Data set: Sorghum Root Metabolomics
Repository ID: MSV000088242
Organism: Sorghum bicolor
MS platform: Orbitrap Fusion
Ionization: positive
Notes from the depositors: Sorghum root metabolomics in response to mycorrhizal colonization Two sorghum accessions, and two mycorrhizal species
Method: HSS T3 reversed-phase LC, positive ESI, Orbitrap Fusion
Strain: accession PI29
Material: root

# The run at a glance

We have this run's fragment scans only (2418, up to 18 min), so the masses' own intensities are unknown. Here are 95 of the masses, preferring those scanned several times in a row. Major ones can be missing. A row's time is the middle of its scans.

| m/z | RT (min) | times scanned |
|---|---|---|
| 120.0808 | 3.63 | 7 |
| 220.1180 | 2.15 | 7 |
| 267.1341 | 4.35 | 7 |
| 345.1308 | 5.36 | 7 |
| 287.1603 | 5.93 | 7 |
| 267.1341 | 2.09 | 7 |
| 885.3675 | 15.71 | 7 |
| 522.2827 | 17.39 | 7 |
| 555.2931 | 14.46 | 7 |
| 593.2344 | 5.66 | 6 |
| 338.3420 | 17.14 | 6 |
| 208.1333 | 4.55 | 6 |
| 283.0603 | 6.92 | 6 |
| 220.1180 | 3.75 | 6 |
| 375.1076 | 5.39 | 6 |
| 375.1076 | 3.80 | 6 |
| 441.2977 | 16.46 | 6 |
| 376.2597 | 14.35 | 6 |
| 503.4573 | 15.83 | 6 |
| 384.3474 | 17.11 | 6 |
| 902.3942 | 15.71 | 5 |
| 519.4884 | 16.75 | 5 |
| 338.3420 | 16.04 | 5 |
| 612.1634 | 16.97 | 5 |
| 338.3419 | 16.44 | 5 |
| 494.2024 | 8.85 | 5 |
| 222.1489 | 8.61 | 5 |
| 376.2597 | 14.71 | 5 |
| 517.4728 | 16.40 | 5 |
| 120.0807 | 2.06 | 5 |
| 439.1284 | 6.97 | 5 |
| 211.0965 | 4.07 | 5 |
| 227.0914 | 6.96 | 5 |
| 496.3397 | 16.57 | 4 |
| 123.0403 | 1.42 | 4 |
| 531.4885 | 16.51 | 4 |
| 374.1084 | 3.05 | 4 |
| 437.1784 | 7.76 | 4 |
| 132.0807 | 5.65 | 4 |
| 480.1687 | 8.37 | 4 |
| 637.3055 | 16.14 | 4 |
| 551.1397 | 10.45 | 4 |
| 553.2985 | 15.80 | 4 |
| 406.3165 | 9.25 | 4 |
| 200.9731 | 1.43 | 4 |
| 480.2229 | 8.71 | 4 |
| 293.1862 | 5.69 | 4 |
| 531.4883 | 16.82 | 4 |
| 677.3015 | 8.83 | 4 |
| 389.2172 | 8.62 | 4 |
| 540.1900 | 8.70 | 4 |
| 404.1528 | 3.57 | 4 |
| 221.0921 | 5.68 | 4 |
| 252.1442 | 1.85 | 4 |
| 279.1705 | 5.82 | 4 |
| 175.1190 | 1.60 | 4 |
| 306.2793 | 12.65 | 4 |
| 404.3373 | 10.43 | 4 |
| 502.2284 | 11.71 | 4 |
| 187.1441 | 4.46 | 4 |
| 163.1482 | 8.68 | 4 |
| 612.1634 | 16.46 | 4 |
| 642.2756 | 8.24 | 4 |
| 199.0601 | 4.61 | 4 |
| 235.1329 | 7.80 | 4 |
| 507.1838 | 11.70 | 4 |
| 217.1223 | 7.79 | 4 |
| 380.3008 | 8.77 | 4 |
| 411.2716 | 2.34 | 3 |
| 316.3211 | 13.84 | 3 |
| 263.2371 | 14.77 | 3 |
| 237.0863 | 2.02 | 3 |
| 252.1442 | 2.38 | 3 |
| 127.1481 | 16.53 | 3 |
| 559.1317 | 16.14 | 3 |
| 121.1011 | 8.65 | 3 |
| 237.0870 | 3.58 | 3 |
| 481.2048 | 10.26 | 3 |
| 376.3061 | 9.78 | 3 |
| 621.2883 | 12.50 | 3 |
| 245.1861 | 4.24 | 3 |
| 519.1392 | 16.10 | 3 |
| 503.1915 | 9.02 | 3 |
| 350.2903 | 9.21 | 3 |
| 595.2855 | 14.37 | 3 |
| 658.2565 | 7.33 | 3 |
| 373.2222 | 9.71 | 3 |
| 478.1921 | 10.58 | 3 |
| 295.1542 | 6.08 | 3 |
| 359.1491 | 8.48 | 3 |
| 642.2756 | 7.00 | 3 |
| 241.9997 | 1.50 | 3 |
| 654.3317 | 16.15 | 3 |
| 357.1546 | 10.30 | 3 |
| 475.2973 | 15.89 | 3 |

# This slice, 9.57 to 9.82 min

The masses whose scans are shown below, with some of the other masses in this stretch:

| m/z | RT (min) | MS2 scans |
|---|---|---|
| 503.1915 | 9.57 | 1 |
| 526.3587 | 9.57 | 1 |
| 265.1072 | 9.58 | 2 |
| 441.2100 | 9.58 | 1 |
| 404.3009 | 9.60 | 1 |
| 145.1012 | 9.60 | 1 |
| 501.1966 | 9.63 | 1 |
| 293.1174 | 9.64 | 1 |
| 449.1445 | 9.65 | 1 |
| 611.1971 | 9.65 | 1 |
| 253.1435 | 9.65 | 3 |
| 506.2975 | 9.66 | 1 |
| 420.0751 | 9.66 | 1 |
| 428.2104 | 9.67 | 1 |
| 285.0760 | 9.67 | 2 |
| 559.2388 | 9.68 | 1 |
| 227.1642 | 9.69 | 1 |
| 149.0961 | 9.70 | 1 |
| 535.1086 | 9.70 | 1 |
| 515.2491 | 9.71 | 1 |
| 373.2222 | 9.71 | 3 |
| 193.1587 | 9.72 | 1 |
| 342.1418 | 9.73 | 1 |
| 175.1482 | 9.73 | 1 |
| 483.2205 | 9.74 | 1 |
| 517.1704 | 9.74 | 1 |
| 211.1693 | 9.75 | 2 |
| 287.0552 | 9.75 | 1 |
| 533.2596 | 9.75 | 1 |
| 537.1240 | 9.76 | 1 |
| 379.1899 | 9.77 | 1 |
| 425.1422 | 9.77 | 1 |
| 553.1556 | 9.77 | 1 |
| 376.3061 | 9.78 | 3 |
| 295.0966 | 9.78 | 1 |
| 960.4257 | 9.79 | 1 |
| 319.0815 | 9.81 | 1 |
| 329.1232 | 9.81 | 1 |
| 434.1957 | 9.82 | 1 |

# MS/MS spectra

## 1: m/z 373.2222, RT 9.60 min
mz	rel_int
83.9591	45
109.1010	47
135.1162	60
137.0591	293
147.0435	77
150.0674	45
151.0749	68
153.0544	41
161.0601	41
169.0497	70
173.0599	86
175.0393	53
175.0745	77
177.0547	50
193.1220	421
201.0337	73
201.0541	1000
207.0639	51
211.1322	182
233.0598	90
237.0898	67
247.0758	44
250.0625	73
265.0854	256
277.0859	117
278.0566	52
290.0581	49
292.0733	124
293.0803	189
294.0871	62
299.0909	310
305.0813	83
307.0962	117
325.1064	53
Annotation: Likely formula C19H32O7 ([M+H]+, ion C19H33O7+). Class: Fatty Acyls. A better scan would help confirm this.
Assigned peaks:
211.1322 C12H19O3+
201.0541 C12H9O3+
193.1220 C12H17O2+
177.0547 C10H9O3+
175.0745 C11H11O2+
175.0393 C10H7O3+
173.0599 C11H9O2+
169.0497 C8H9O4+
161.0601 C10H9O2+
153.0544 C8H9O3+
151.0749 C9H11O2+
147.0435 C9H7O2+
137.0591 C8H9O2+
135.1162 C10H15+
109.1010 C8H13+

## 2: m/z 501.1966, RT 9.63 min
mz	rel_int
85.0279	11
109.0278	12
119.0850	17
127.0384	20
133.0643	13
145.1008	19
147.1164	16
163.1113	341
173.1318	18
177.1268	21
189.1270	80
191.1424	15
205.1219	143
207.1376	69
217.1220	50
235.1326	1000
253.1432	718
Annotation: Composition C23H33O12+; not identified further.
Assigned peaks:
253.1432 C14H21O4+
235.1326 C14H19O3+
217.1220 C14H17O2+
207.1376 C13H19O2+
205.1219 C13H17O2+
189.1270 C13H17O+
163.1113 C11H15O+

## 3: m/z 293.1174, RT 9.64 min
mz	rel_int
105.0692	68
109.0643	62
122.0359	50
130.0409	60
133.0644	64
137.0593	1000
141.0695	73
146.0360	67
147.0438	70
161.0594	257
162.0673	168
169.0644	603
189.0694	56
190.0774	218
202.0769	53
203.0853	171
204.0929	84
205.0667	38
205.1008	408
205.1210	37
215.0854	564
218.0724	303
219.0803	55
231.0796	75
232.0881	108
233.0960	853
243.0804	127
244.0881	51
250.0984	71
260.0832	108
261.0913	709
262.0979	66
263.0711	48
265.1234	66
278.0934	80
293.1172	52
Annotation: Composition C19H17O3+; not identified further.
Assigned peaks:
293.1172 C19H17O3+ precursor
260.0832 C18H12O2+•
243.0804 C18H11O+
233.0960 C17H13O+
232.0881 C17H12O+•
231.0796 C17H11O+
219.0803 C16H11O+
218.0724 C16H10O+•
215.0854 C17H11+
205.1008 C16H13+
203.0853 C16H11+
190.0774 C15H10+•
189.0694 C15H9+
169.0644 C12H9O+
162.0673 C10H10O2+•
161.0594 C10H9O2+
147.0438 C9H7O2+
141.0695 C11H9+
137.0593 C8H9O2+
133.0644 C9H9O+
109.0643 C7H9O+
105.0692 C8H9+

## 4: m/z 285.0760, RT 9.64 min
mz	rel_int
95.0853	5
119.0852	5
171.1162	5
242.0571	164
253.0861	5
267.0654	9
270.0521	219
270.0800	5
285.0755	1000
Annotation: Tentatively Acacetin, COc1ccc(-c2cc(=O)c3c(O)cc(O)cc3o2)cc1 or a related isomer (C16H12O5, [M+H]+).
Assigned peaks:
285.0755 C16H13O5+ precursor
270.0521 C15H10O5+•
242.0571 C14H10O4+•
Chance of each structure for C16H12O5 [M+H]+:
Acacetin, COc1ccc(-c2cc(=O)c3c(O)cc(O)cc3o2)cc1: 0.21
Genkwanin, COc1cc(O)c2c(=O)cc(-c3ccc(O)cc3)oc2c1: 0.08
not listed: 0.71

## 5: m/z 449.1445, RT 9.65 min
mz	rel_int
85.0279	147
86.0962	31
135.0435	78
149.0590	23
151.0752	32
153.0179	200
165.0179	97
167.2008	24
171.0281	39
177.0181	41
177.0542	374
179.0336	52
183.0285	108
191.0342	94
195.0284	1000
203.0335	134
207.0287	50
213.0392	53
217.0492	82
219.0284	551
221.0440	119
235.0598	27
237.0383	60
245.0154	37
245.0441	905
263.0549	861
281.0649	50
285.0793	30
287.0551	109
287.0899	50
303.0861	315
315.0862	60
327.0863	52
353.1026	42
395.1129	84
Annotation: Likely formula C22H24O10 ([M+H]+, ion C22H25O10+).
Assigned peaks:
303.0861 C16H15O6+
287.0899 C16H15O5+
281.0649 C13H13O7+
263.0549 C13H11O6+
245.0441 C13H9O5+
237.0383 C11H9O6+
221.0440 C11H9O5+
219.0284 C11H7O5+
217.0492 C12H9O4+
213.0392 C9H9O6+
207.0287 C10H7O5+
203.0335 C11H7O4+
195.0284 C9H7O5+
183.0285 C8H7O5+
179.0336 C9H7O4+
177.0542 C10H9O3+
177.0181 C9H5O4+
165.0179 C8H5O4+
153.0179 C7H5O4+
135.0435 C8H7O2+
85.0279 C4H5O2+

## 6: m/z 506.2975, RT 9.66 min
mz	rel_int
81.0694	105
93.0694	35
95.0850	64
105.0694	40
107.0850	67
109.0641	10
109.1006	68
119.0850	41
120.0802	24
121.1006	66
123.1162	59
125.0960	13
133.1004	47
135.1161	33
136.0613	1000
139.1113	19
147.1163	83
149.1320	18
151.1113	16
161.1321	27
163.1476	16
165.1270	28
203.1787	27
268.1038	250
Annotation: Composition C25H40N5O6+; not identified further.
Assigned peaks:
268.1038 C10H14N5O4+
147.1163 C11H15+
136.0613 C5H6N5+
133.1004 C10H13+
123.1162 C9H15+
121.1006 C9H13+
119.0850 C9H11+
109.1006 C8H13+
107.0850 C8H11+
105.0694 C8H9+
95.0850 C7H11+
81.0694 C6H9+

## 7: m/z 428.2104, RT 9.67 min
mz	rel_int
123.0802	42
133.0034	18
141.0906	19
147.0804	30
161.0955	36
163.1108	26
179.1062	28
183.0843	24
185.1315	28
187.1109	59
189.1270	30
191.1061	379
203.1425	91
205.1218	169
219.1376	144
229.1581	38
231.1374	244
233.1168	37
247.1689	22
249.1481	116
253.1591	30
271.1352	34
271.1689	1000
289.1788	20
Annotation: Ranked ion formulas (unconfirmed): C21H34NO6S+ 0.68. Assuming C21H34NO6S+: assigned product ions: 271.1689 C18H23O2+, 249.1481 C15H21O3+, 231.1374 C15H19O2+, 219.1376 C14H19O2+, 205.1218 C13H17O2+, 203.1425 C14H19O+, 191.1061 C12H15O2+, 187.1109 C13H15O+, 123.0802 C8H11O+.

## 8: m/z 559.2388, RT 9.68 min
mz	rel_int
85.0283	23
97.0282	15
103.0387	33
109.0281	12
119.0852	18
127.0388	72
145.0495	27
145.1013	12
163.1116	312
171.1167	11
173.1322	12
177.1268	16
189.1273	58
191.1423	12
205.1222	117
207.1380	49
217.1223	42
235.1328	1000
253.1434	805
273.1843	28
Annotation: Composition C26H39O13+; not identified further.
Assigned peaks:
253.1434 C14H21O4+
235.1328 C14H19O3+
217.1223 C14H17O2+
207.1380 C13H19O2+
205.1222 C13H17O2+
189.1273 C13H17O+
163.1116 C11H15O+
127.0388 C6H7O3+

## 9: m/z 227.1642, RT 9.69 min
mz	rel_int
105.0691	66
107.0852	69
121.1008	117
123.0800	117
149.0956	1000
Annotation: Composition C13H23O3+; not identified further.
Assigned peaks:
149.0956 C10H13O+
123.0800 C8H11O+
121.1008 C9H13+
107.0852 C8H11+
105.0691 C8H9+

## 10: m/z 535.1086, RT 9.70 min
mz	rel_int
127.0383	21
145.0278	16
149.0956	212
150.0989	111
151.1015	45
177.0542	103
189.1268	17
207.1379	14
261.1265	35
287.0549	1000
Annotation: Composition C24H23O14+; not identified further.
Assigned peaks:
287.0549 C15H11O6+
177.0542 C10H9O3+
149.0956 C10H13O+

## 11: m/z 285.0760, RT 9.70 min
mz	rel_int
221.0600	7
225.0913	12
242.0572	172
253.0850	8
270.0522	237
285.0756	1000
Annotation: Tentatively Acacetin, COc1ccc(-c2cc(=O)c3c(O)cc(O)cc3o2)cc1 or a related isomer (C16H12O5, [M+H]+).
Assigned peaks:
285.0756 C16H13O5+ precursor
270.0522 C15H10O5+•
242.0572 C14H10O4+•
Chance of each structure for C16H12O5 [M+H]+:
Acacetin, COc1ccc(-c2cc(=O)c3c(O)cc(O)cc3o2)cc1: 0.21
Genkwanin, COc1cc(O)c2c(=O)cc(-c3ccc(O)cc3)oc2c1: 0.08
not listed: 0.71

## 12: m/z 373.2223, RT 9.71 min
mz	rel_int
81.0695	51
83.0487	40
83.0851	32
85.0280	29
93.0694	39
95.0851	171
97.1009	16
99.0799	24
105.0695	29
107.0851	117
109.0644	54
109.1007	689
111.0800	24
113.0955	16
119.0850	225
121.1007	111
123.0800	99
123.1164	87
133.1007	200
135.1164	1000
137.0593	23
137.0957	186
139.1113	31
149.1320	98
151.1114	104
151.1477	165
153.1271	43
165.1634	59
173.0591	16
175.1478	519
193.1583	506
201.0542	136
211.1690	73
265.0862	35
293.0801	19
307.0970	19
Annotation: Likely formula C19H32O7 ([M+H]+, ion C19H33O7+). Class: Fatty Acyls.
Assigned peaks:
211.1690 C13H23O2+
201.0542 C12H9O3+
193.1583 C13H21O+
175.1478 C13H19+
165.1634 C12H21+
153.1271 C10H17O+
151.1477 C11H19+
151.1114 C10H15O+
149.1320 C11H17+
137.0957 C9H13O+
135.1164 C10H15+
133.1007 C10H13+
123.1164 C9H15+
123.0800 C8H11O+
121.1007 C9H13+
119.0850 C9H11+
109.1007 C8H13+
109.0644 C7H9O+
107.0851 C8H11+
95.0851 C7H11+
81.0695 C6H9+

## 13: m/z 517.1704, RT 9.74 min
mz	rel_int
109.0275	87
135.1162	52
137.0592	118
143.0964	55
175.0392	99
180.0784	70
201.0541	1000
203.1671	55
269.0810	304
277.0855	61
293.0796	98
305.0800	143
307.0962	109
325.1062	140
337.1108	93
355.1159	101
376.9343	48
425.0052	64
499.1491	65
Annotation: Composition C26H29O11+; not identified further.
Assigned peaks:
355.1159 C20H19O6+
337.1108 C13H21O10+
325.1062 C19H17O5+
307.0962 C19H15O4+
305.0800 C19H13O4+
293.0796 C18H13O4+
277.0855 C18H13O3+
201.0541 C12H9O3+
175.0392 C10H7O3+
137.0592 C8H9O2+
135.1162 C10H15+
109.0275 C6H5O2+

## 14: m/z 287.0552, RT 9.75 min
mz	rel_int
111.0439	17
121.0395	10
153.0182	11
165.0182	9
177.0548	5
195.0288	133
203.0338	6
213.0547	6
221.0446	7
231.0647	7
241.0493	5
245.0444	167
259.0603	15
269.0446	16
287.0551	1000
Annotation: Composition C15H11O6+; not identified further. Class: Coumarins and derivatives.
Assigned peaks:
287.0551 C15H11O6+ precursor
245.0444 C13H9O5+
231.0647 C13H11O4+
195.0288 C9H7O5+
165.0182 C8H5O4+
153.0182 C7H5O4+

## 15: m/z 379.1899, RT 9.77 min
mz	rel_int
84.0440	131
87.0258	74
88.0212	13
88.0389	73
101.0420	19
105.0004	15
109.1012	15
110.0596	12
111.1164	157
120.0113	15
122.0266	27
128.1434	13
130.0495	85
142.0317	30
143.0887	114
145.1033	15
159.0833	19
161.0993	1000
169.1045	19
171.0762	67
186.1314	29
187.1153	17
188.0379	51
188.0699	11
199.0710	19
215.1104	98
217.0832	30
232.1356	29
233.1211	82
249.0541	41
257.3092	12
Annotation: Likely formula C16H30N2O6S ([M+H]+, ion C16H31N2O6S+).
Assigned peaks:
171.0762 C7H11N2O3+
161.0993 C8H17OS+
143.0887 C8H15S+
130.0495 C5H8NO3+
111.1164 C8H15+
88.0389 C3H6NO2+
87.0258 C4H7S+
84.0440 C4H6NO+

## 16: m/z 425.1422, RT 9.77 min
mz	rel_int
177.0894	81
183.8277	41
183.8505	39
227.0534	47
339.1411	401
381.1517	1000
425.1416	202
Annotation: Likely formula C18H26O10 ([M+Na]+, ion C18H26NaO10+).
Assigned peaks:
425.1416 C18H26NaO10+ precursor
381.1517 C17H26NaO8+
339.1411 C15H24NaO7+
227.0534 C10H11O6+
177.0894 C11H13O2+

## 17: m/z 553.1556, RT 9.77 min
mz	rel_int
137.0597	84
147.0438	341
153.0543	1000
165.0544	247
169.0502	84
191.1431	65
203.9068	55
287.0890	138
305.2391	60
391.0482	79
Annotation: Likely formula C25H28O14 ([M+H]+, ion C25H29O14+).
Assigned peaks:
391.0482 C14H15O13+
191.1431 C13H19O+
165.0544 C9H9O3+
153.0543 C8H9O3+
147.0438 C9H7O2+
137.0597 C8H9O2+

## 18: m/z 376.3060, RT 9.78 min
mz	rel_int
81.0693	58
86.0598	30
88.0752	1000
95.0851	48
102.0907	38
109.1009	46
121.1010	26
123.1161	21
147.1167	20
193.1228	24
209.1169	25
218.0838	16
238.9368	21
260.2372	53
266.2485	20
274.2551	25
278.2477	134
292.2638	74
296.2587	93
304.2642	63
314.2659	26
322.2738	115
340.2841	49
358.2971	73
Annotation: Likely formula C20H41NO5 ([M+H]+, ion C20H42NO5+).
Assigned peaks:
340.2841 C20H38NO3+
322.2738 C20H36NO2+
278.2477 C18H32NO+
260.2372 C18H30N+
109.1009 C8H13+
95.0851 C7H11+
88.0752 C4H10NO+
81.0693 C6H9+

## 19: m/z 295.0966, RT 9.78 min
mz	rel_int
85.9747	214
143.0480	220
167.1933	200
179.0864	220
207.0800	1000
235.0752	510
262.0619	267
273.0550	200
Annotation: Likely formula C18H14O4 ([M+H]+, ion C18H15O4+).
Assigned peaks:
262.0619 C17H10O3+•
235.0752 C16H11O2+
207.0800 C15H11O+
143.0480 C10H7O+

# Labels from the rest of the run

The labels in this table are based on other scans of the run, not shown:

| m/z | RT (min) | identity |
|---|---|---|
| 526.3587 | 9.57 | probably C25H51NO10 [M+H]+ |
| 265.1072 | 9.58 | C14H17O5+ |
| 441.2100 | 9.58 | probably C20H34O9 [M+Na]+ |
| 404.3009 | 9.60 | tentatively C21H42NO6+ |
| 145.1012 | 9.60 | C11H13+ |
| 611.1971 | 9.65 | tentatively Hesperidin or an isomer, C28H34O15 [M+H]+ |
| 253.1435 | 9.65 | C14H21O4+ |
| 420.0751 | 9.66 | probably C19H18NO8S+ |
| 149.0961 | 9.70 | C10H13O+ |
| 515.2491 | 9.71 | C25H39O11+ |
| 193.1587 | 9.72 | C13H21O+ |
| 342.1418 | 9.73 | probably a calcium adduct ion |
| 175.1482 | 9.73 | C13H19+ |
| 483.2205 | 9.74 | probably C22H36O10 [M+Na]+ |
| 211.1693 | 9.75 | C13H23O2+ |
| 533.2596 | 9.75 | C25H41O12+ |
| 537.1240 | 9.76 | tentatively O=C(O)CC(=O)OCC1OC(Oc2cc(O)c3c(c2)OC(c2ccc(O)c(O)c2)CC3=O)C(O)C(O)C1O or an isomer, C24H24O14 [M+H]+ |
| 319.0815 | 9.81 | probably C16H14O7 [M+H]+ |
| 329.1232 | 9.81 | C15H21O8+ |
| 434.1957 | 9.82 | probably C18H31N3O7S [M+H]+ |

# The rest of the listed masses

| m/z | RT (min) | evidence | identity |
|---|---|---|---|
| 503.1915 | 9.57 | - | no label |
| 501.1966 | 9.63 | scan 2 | C23H33O12+ |
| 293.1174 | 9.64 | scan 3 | C19H17O3+ |
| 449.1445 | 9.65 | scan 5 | probably C22H24O10 [M+H]+ |
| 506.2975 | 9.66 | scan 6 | C25H40N5O6+ |
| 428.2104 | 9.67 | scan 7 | no label |
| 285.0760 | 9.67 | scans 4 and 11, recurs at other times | tentatively Acacetin or an isomer, C16H12O5 [M+H]+ (perhaps background, or a peak's tail) |
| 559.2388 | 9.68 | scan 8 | C26H39O13+ |
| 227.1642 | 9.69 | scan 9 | C13H23O3+ |
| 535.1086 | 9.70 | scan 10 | C24H23O14+ |
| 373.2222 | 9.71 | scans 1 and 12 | probably C19H32O7 [M+H]+ |
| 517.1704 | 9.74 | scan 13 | C26H29O11+ |
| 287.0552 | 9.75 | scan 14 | C15H11O6+ |
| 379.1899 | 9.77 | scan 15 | probably C16H30N2O6S [M+H]+ |
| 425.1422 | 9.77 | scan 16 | probably C18H26O10 [M+Na]+ |
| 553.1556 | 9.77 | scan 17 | probably C25H28O14 [M+H]+ |
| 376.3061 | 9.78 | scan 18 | probably C20H41NO5 [M+H]+ |
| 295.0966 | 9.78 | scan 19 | probably C18H14O4 [M+H]+ |
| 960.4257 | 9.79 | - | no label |